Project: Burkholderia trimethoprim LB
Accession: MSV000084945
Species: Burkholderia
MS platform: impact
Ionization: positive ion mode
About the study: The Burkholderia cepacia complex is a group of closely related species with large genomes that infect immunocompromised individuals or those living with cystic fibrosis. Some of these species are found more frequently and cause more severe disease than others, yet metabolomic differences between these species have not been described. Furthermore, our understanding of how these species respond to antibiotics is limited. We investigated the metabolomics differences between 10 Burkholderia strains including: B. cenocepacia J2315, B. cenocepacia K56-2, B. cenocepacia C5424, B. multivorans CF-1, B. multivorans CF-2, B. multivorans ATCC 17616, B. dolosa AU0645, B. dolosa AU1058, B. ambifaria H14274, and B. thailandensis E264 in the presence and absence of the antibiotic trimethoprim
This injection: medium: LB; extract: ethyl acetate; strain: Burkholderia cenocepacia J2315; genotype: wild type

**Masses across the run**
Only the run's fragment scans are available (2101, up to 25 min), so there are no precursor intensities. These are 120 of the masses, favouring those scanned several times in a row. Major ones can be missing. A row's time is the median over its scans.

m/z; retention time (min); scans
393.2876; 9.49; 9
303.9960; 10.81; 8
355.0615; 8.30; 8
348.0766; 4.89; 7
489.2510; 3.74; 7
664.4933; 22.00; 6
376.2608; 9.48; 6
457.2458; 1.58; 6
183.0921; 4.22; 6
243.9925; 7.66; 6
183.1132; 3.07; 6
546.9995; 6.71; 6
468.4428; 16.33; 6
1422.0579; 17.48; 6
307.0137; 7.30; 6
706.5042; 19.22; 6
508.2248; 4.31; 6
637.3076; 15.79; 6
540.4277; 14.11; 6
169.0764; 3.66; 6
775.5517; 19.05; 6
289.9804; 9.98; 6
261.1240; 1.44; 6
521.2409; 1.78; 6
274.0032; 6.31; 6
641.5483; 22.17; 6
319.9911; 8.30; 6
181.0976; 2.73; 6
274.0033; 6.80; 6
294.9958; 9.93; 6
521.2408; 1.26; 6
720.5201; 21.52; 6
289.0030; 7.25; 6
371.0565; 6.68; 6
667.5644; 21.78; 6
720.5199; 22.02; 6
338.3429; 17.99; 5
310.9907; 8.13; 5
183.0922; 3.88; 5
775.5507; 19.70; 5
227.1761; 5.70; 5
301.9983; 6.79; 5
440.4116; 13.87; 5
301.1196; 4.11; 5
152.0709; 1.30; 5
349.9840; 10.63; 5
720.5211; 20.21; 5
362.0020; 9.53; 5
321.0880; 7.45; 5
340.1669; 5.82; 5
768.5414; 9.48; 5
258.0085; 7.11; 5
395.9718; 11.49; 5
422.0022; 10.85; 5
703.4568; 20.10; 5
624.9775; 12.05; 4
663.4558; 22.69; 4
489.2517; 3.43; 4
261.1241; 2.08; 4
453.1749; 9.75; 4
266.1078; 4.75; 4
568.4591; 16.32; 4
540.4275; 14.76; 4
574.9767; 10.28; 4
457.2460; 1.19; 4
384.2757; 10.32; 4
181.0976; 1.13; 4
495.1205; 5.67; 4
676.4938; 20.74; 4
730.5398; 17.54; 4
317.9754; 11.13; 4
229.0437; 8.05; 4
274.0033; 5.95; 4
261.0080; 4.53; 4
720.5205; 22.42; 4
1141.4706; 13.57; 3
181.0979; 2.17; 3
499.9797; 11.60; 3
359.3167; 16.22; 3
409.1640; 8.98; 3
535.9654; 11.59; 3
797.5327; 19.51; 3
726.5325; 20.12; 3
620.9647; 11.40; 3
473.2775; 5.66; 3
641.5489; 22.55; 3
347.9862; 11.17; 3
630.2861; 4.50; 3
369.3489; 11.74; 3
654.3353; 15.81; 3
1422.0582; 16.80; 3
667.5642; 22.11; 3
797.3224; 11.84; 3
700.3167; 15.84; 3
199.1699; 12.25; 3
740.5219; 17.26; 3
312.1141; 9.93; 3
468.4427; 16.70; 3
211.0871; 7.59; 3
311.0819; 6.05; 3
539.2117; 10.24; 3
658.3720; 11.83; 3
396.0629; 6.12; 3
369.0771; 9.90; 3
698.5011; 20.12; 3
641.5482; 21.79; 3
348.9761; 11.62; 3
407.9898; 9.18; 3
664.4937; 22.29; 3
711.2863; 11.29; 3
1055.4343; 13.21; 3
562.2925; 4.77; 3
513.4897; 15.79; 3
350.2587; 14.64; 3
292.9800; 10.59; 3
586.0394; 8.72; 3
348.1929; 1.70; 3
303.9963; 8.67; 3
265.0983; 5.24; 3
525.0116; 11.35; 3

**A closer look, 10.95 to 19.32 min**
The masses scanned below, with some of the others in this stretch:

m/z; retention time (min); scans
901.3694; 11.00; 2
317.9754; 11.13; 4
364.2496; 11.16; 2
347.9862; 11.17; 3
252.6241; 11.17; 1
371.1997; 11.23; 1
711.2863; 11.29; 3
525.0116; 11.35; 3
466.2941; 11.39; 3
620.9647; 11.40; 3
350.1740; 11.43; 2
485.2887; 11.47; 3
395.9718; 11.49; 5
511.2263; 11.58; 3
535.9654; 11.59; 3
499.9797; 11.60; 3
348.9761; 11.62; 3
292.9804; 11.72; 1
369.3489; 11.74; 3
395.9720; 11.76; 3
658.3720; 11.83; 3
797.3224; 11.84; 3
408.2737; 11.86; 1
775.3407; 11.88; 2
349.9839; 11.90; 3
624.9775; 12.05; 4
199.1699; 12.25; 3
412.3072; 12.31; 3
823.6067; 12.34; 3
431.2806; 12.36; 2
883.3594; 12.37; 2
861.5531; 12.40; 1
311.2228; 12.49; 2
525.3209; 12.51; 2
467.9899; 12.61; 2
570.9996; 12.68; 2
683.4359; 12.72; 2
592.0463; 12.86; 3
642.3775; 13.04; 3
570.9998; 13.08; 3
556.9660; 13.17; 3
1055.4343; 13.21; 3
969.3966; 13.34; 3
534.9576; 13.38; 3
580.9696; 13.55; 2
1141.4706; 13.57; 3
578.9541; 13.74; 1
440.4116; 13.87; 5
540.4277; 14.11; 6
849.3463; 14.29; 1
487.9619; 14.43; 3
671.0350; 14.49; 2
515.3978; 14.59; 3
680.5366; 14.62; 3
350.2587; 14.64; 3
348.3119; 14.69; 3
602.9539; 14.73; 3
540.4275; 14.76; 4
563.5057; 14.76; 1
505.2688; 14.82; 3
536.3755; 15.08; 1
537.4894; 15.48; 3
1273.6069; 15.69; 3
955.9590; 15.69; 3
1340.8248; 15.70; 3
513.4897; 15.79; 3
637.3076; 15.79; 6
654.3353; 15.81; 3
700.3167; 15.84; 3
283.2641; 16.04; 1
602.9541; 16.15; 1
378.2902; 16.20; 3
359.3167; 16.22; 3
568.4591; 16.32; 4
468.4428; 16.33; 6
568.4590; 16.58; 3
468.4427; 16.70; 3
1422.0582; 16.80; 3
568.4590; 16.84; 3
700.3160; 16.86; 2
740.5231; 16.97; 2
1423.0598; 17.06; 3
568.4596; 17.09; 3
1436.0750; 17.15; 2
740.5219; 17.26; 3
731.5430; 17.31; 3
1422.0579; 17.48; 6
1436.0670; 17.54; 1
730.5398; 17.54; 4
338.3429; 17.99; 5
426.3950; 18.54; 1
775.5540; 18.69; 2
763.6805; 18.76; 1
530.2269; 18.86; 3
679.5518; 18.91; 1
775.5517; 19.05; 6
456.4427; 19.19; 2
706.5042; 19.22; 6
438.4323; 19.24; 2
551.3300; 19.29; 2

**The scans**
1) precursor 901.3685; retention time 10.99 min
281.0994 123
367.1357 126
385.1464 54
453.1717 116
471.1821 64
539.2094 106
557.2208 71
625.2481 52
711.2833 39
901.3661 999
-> Likely CC(O)CC(=O)OC(C)CC(=O)OC(C)CC(=O)OC(C)CC(=O)OC(C)CC(=O)OC(C)CC(=O)OC(C)CC(=O)OC(C)CC(=O)OC(C)CC(=O)OC(C)CC(=O)O (C40H62O21, [M+Na]+). Estimated probability 0.76. Class: Carboxylic acids and derivatives.
Structure candidates for C40H62O21 [M+Na]+, most likely first:
- 76% CC(O)CC(=O)OC(C)CC(=O)OC(C)CC(=O)OC(C)CC(=O)OC(C)CC(=O)OC(C)CC(=O)OC(C)CC(=O)OC(C)CC(=O)OC(C)CC(=O)OC(C)CC(=O)O
- 24% other
Fragment ions:
- 901.3661 C40H62NaO21+ precursor
- 539.2094 C24H36NaO12+
- 471.1821 C20H32NaO11+
- 453.1717 C20H30NaO10+
- 385.1464 C16H26NaO9+
- 367.1357 C16H24NaO8+
- 281.0994 C12H18NaO6+

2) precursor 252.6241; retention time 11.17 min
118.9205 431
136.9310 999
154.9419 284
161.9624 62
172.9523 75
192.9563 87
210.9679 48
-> Likely inorganic or metal-containing ion. Estimated probability 0.80.

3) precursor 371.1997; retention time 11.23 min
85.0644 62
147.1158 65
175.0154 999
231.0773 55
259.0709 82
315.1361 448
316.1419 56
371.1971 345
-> Neutral losses: C4H8 to 315.1361. Small ions: 85.0644 C5H9O+.

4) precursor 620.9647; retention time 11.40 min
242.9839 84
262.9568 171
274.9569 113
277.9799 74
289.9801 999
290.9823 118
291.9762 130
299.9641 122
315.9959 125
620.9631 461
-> Likely inorganic or metal-containing ion. Estimated probability 0.80.

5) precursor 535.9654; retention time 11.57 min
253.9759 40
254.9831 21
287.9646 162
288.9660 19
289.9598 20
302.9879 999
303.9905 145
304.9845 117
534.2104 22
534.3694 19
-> Likely inorganic or metal-containing ion. Estimated probability 0.80.

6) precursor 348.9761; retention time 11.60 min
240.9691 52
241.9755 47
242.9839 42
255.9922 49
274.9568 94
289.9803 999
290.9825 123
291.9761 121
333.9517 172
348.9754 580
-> Likely inorganic or metal-containing ion. Estimated probability 0.80.

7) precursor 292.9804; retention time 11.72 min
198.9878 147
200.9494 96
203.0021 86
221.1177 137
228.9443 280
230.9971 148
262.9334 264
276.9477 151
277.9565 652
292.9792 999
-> Likely inorganic or metal-containing ion. Estimated probability 0.80.

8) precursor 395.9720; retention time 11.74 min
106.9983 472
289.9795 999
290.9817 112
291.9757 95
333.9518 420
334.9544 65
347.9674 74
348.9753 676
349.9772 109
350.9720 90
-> Likely inorganic or metal-containing ion. Estimated probability 0.80.

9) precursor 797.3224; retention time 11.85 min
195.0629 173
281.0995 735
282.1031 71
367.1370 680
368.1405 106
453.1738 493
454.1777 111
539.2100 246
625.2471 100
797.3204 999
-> Likely formula C36H54O18 ([M+Na]+, ion C36H54NaO18+). Estimated probability 0.90. Class: Carboxylic acids and derivatives.
Structure candidates for C36H54O18 [M+Na]+, most likely first:
- 18% CC1CC(=O)OC(C)CC(=O)OC(C)CC(=O)OC(C)CC(=O)OC(C)CC(=O)OC(C)CC(=O)OC(C)CC(=O)OC(C)CC(=O)OC(C)CC(=O)O1 (in silico)
- 82% other
Fragment ions:
- 797.3204 C36H54NaO18+ precursor
- 539.2100 C24H36NaO12+
- 367.1370 C16H24NaO8+
- 281.0995 C12H18NaO6+
- 195.0629 C8H12NaO4+

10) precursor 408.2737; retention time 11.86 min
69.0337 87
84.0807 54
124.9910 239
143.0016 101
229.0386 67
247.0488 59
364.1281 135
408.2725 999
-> Composition C21H39NNaO5+; not identified further. This ion alone may not settle the call.

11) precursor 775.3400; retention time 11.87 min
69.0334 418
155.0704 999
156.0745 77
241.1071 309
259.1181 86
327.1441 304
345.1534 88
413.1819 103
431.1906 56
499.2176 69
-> Appears at about the same time as scan 9, and together they fit one molecule, C36H54O18, as [M+Na]+ there and [M+H]+ here. So this ion is probably C36H55O18+.
Fragment ions:
- 499.2176 C24H35O11+
- 431.1906 C20H31O10+
- 345.1534 C16H25O8+
- 327.1441 C16H23O7+
- 259.1181 C12H19O6+
- 241.1071 C12H17O5+
- 155.0704 C8H11O3+
- 69.0334 C4H5O+

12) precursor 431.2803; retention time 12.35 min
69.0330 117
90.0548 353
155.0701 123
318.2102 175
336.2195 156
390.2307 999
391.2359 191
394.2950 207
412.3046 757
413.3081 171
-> Small ions: 155.0701 C8H11O3+, 90.0548 C3H8NO2+, 69.0330 C4H5O+.

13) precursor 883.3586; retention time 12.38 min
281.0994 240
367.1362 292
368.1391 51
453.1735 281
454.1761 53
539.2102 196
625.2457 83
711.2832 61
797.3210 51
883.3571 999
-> Ion formula probably C40H60NaO20+. Estimated probability 0.89. Class: Carboxylic acids and derivatives.
Fragment ions:
- 883.3571 C40H60NaO20+ precursor
- 625.2457 C28H42NaO14+
- 453.1735 C20H30NaO10+
- 367.1362 C16H24NaO8+
- 281.0994 C12H18NaO6+

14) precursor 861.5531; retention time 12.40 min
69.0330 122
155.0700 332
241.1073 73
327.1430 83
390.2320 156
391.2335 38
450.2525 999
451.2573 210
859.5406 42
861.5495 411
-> Small ions: 155.0700 C8H11O3+, 69.0330 C4H5O+.

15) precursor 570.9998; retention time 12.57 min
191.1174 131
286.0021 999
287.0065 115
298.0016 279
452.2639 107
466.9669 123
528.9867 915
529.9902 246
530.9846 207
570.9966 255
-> Possibly a dimer of the ion at 286.0021. Neutral losses: C2H2O to 528.9867.

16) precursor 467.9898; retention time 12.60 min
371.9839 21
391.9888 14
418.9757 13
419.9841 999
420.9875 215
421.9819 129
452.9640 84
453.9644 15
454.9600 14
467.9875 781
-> Likely inorganic or metal-containing ion. Estimated probability 0.80.

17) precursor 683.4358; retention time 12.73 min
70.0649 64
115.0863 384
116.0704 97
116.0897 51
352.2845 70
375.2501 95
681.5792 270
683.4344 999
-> Small ions: 116.0704 C5H10NO2+, 115.0863 C5H11N2O+, 70.0649 C4H8N+. Commonly read as 70.0649 (proline immonium), though other structures fit.

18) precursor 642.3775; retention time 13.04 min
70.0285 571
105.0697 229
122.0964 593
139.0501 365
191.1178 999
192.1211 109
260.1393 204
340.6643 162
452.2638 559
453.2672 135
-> Small ions: 139.0501 C6H7N2O2+, 122.0964 C8H12N+, 105.0697 C8H9+, 70.0285 C3H4NO+.

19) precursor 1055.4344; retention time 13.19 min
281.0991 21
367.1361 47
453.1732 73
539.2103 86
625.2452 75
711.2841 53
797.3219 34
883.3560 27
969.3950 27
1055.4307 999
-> Ion formula probably C48H72NaO24+. Estimated probability 0.75. Class: Carboxylic acids and derivatives. This scan alone may not settle the call.
Fragment ions:
- 1055.4307 C48H72NaO24+ precursor
- 625.2452 C28H42NaO14+
- 453.1732 C20H30NaO10+
- 367.1361 C16H24NaO8+
- 281.0991 C12H18NaO6+

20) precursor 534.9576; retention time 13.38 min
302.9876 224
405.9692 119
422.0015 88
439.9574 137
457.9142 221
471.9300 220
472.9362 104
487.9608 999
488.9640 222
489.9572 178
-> Likely inorganic or metal-containing ion. Estimated probability 0.80.

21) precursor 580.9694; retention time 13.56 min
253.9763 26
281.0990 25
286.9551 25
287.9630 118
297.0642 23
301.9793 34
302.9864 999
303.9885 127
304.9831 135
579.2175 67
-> Likely inorganic or metal-containing ion. Estimated probability 0.80.

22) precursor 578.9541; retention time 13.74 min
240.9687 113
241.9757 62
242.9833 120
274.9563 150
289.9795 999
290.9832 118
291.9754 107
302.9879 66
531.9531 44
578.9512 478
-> Likely inorganic or metal-containing ion. Estimated probability 0.65.

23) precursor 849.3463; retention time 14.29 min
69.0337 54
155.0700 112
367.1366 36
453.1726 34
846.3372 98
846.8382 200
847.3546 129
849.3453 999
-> Small ions: 155.0700 C8H11O3+, 69.0337 C4H5O+.

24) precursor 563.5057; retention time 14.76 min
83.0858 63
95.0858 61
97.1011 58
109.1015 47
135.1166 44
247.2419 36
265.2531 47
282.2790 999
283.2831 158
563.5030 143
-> Small ions: 97.1011 C7H13+, 95.0858 C7H11+, 83.0858 C6H11+.

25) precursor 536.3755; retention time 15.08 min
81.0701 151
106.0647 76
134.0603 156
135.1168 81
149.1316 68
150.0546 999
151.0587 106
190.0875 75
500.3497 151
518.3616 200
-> Small ions: 135.1168 C10H15+, 106.0647 C7H8N+, 81.0701 C6H9+.

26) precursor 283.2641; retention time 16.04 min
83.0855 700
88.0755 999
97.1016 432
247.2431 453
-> Likely formula C18H34O2 ([M+H]+, ion C18H35O2+).

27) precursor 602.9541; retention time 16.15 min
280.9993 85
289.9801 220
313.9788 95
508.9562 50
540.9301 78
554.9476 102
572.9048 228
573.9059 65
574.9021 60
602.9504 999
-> Likely inorganic or metal-containing ion. Estimated probability 0.65.

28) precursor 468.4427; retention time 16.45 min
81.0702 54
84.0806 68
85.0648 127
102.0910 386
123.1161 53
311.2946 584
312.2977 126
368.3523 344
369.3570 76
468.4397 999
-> [M+H]+ of C29H57NO3; a weak lead is CCCCCCCCCCCCCCCCCC(=O)OCCN1C(C)(C)CC(O)CC1(C)C or something close to it. Estimated probability 0.60. Class: Fatty Acyls.
Fragment ions:
- 468.4397 C29H58NO3+ precursor
- 368.3523 C23H46NO2+ (C6H12O lost)
- 311.2946 C20H39O2+ (C9H19NO lost)
- 123.1161 C9H15+
- 102.0910 C5H12NO+
- 85.0648 C5H9O+
- 84.0806 C5H10N+
- 81.0702 C6H9+

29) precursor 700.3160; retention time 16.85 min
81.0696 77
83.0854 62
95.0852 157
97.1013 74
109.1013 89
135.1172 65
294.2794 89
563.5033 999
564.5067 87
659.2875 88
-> Small ions: 135.1172 C10H15+, 109.1013 C8H13+, 97.1013 C7H13+, 95.0852 C7H11+, 83.0854 C6H11+, 81.0696 C6H9+.

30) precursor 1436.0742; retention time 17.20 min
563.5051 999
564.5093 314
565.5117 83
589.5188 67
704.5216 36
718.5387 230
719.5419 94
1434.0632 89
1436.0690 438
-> Ion formula probably C78H153N2O16P2+. This ion alone may not settle the call. Much of the strong signal is not assigned to this ion.

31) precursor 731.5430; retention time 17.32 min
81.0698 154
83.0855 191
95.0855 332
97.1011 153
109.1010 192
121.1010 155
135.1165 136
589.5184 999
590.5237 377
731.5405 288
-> Small ions: 135.1165 C10H15+, 121.1010 C9H13+, 109.1010 C8H13+, 97.1011 C7H13+, 95.0855 C7H11+, 83.0855 C6H11+, 81.0698 C6H9+.

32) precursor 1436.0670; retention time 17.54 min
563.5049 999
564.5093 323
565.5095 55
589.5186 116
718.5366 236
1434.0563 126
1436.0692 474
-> Ion formula probably C78H153N2O16P2+. This ion alone may not settle the call. Much of the strong signal is not assigned to this ion.

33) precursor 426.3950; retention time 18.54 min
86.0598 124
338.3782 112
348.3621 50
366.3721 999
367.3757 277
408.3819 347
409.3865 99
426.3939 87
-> Likely formula C26H51NO3 ([M+H]+, ion C26H52NO3+). Estimated probability 0.86.
Structure candidates for C26H51NO3 [M+H]+, most likely first:
- 12% CCCCCCCCCCCCCCCCCCCCCC(=O)C(CO)NC(C)=O (in silico)
- 88% other
Fragment ions:
- 426.3939 C26H52NO3+ precursor
- 366.3721 C24H48NO+ (C2H4O2 lost)
- 348.3621 C24H46N+ (C2H6O3 lost)
- 338.3782 C23H48N+ (C3H4O3 lost)
- 86.0598 C4H8NO+

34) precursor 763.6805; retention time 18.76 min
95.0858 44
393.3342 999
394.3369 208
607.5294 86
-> Ion formula probably C46H92NaO6+. Estimated probability 0.68.
Fragment ions:
- 393.3342 C23H46NaO3+
- 95.0858 C7H11+

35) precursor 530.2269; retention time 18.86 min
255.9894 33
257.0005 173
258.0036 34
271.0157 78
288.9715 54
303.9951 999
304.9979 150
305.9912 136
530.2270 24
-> Formula candidates: C19H43NNaO10P2+ 0.18.

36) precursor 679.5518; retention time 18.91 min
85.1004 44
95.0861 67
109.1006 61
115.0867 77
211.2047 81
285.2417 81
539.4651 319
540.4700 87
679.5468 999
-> Ion formula probably C39H76NaO7+.
Fragment ions:
- 679.5468 C39H76NaO7+ precursor
- 285.2417 C17H33O3+
- 211.2047 C14H27O+
- 109.1006 C8H13+
- 95.0861 C7H11+
- 85.1004 C6H13+

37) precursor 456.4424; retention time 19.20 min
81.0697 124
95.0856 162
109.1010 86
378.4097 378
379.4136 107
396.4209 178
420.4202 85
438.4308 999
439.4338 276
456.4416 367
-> Likely the lipid Cer 28:0;O2 (C28H57NO3, [M+H]+). Estimated probability 0.85.
Fragment ions:
- 456.4416 C28H58NO3+ precursor
- 438.4308 C28H56NO2+ (H2O lost)
- 420.4202 C28H54NO+ (2 H2O lost)
- 396.4209 C26H54NO+ (C2H4O2 lost)
- 378.4097 C26H52N+ (C2H6O3 lost)
- 109.1010 C8H13+
- 95.0856 C7H11+
- 81.0697 C6H9+

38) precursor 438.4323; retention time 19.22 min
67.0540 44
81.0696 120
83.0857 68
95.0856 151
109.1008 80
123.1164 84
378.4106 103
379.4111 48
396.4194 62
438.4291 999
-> Comes out with scan 37, and the two masses fit one molecule, C28H57NO3, as [M+H]+ there and [M+H-H2O]+ here. A weak lead: Cer 28:0;O2, C28H57NO3, [M+H-H2O]+. This ion alone may not settle the call. Estimated probability 0.51.
Fragment ions:
- 438.4291 C28H56NO2+ precursor
- 396.4194 C26H54NO+ (C2H2O lost)
- 123.1164 C9H15+
- 109.1008 C8H13+
- 95.0856 C7H11+
- 83.0857 C6H11+
- 81.0696 C6H9+
- 67.0540 C5H7+

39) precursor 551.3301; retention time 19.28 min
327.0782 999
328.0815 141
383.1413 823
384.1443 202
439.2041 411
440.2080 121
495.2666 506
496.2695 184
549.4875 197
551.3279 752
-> Tentatively bis(2,4-ditert-butylphenyl) phenyl phosphate, CC(C)(C)c1ccc(OP(=O)(Oc2ccccc2)Oc2ccc(C(C)(C)C)cc2C(C)(C)C)c(C(C)(C)C)c1 (C34H47O4P, [M+H]+). Estimated probability 0.68. Class: Organic phosphoric acids and derivatives.
Structure candidates for C34H47O4P [M+H]+, most likely first:
- 68% bis(2,4-ditert-butylphenyl) phenyl phosphate, CC(C)(C)c1ccc(OP(=O)(Oc2ccccc2)Oc2ccc(C(C)(C)C)cc2C(C)(C)C)c(C(C)(C)C)c1
- 32% other
Fragment ions:
- 551.3279 C34H48O4P+ precursor
- 495.2666 C30H40O4P+ (C4H8 lost)
- 439.2041 C26H32O4P+ (C8H16 lost)
- 383.1413 C22H24O4P+ (C12H24 lost)
- 327.0782 C18H16O4P+

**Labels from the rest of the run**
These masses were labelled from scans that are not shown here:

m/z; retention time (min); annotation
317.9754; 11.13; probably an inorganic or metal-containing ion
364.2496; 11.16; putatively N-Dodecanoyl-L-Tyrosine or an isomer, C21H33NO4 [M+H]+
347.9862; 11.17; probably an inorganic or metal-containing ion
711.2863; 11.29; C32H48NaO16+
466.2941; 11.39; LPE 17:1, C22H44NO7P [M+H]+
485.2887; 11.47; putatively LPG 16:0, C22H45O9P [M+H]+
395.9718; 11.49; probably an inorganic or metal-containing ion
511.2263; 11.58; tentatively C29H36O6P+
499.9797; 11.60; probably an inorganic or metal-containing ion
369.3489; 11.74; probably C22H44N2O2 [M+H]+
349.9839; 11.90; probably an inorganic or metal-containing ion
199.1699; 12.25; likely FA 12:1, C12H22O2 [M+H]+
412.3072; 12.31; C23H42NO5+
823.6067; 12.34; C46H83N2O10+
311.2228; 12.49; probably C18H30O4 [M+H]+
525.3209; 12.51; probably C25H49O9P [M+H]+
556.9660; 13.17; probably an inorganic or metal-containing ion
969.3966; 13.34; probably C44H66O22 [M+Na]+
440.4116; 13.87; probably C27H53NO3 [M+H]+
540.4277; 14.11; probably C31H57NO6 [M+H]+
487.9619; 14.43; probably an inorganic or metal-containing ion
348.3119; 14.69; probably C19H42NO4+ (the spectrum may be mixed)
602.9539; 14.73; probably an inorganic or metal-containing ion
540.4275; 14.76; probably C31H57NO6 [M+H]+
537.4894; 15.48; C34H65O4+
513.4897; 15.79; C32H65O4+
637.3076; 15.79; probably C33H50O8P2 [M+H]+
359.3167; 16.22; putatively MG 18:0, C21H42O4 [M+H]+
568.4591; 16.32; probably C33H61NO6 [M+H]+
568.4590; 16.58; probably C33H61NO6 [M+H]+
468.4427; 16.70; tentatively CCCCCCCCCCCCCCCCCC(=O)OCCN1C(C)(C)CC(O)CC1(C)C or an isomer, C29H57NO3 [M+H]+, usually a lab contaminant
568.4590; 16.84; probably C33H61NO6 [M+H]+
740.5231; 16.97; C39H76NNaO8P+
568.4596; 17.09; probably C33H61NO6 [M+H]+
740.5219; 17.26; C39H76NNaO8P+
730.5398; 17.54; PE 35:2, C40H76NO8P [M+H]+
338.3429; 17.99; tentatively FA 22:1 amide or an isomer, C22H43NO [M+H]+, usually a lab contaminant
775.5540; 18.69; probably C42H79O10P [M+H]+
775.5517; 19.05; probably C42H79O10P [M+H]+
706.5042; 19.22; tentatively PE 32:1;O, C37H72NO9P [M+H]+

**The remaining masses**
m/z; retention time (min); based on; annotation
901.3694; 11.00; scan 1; likely CC(O)CC(=O)OC(C)CC(=O)OC(C)CC(=O)OC(C)CC(=O)OC(C)CC(=O)OC(C)CC(=O)OC(C)CC(=O)OC(C)CC(=O)OC(C)CC(=O)OC(C)CC(=O)O, C40H62O21 [M+Na]+
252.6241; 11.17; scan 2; probably an inorganic or metal-containing ion
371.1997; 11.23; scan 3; unknown
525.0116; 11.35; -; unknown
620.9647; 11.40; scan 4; probably an inorganic or metal-containing ion
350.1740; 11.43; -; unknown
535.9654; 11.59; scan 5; probably an inorganic or metal-containing ion
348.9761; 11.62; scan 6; probably an inorganic or metal-containing ion
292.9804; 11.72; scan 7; probably an inorganic or metal-containing ion
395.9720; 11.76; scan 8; probably an inorganic or metal-containing ion
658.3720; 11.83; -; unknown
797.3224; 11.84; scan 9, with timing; probably [M+Na]+ of the molecule that gives 775.3407 (C36H54O18)
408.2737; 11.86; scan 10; probably C21H39NNaO5+
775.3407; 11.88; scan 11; probably C36H54O18 [M+H]+
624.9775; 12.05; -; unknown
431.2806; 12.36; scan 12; unknown
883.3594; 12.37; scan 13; tentatively C40H60NaO20+
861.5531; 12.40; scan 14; unknown
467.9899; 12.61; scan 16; probably an inorganic or metal-containing ion
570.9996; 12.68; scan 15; unknown
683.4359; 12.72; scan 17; unknown
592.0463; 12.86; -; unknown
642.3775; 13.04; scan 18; unknown
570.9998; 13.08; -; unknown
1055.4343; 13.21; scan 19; tentatively C48H72NaO24+
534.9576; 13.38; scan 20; probably an inorganic or metal-containing ion
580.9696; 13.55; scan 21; probably an inorganic or metal-containing ion
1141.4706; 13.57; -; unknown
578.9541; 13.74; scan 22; probably an inorganic or metal-containing ion
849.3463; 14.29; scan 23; unknown
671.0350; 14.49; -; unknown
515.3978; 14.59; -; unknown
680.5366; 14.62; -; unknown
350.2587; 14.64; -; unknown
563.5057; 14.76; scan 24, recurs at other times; unknown (perhaps background, or a peak's tail)
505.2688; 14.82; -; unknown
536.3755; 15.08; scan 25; unknown
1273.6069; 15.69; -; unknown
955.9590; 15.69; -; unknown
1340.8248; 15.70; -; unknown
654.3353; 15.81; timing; probably [M+NH4]+ of the molecule that gives 637.3076 (C33H50O8P2)
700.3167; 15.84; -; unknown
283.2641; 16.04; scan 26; probably C18H34O2 [M+H]+
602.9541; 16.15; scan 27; probably an inorganic or metal-containing ion
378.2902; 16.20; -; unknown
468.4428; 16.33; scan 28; tentatively CCCCCCCCCCCCCCCCCC(=O)OCCN1C(C)(C)CC(O)CC1(C)C or an isomer, C29H57NO3 [M+H]+, usually a lab contaminant
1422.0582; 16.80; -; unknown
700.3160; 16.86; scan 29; unknown
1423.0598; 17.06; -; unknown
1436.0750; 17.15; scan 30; tentatively C78H153N2O16P2+ (the spectrum may be mixed)
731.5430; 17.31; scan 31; unknown
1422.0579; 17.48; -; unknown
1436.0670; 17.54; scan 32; tentatively C78H153N2O16P2+ (the spectrum may be mixed)
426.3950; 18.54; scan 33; probably C26H51NO3 [M+H]+
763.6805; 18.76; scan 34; tentatively C46H92NaO6+
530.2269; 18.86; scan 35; unknown
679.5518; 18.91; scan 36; tentatively C39H76NaO7+
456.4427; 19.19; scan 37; likely Cer 28:0;O2, C28H57NO3 [M+H]+
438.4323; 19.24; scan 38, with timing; probably [M+H-H2O]+ of the molecule that gives 456.4427 (likely Cer 28:0;O2)
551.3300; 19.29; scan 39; tentatively bis(2,4-ditert-butylphenyl) phenyl phosphate, C34H47O4P [M+H]+, usually a lab contaminant

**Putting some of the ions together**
- At 11.88 min, 2 masses probably come from one molecule, C36H54O18: 775.3407 [M+H]+ and 797.3224 [M+Na]+.
- At 15.79 min, 2 masses probably come from one molecule, C33H50O8P2: 637.3076 [M+H]+ and 654.3353 [M+NH4]+.
- At 19.19 min, 2 masses probably come from one molecule, likely Cer 28:0;O2 (C28H57NO3): 456.4427 [M+H]+ and 438.4323 [M+H-H2O]+.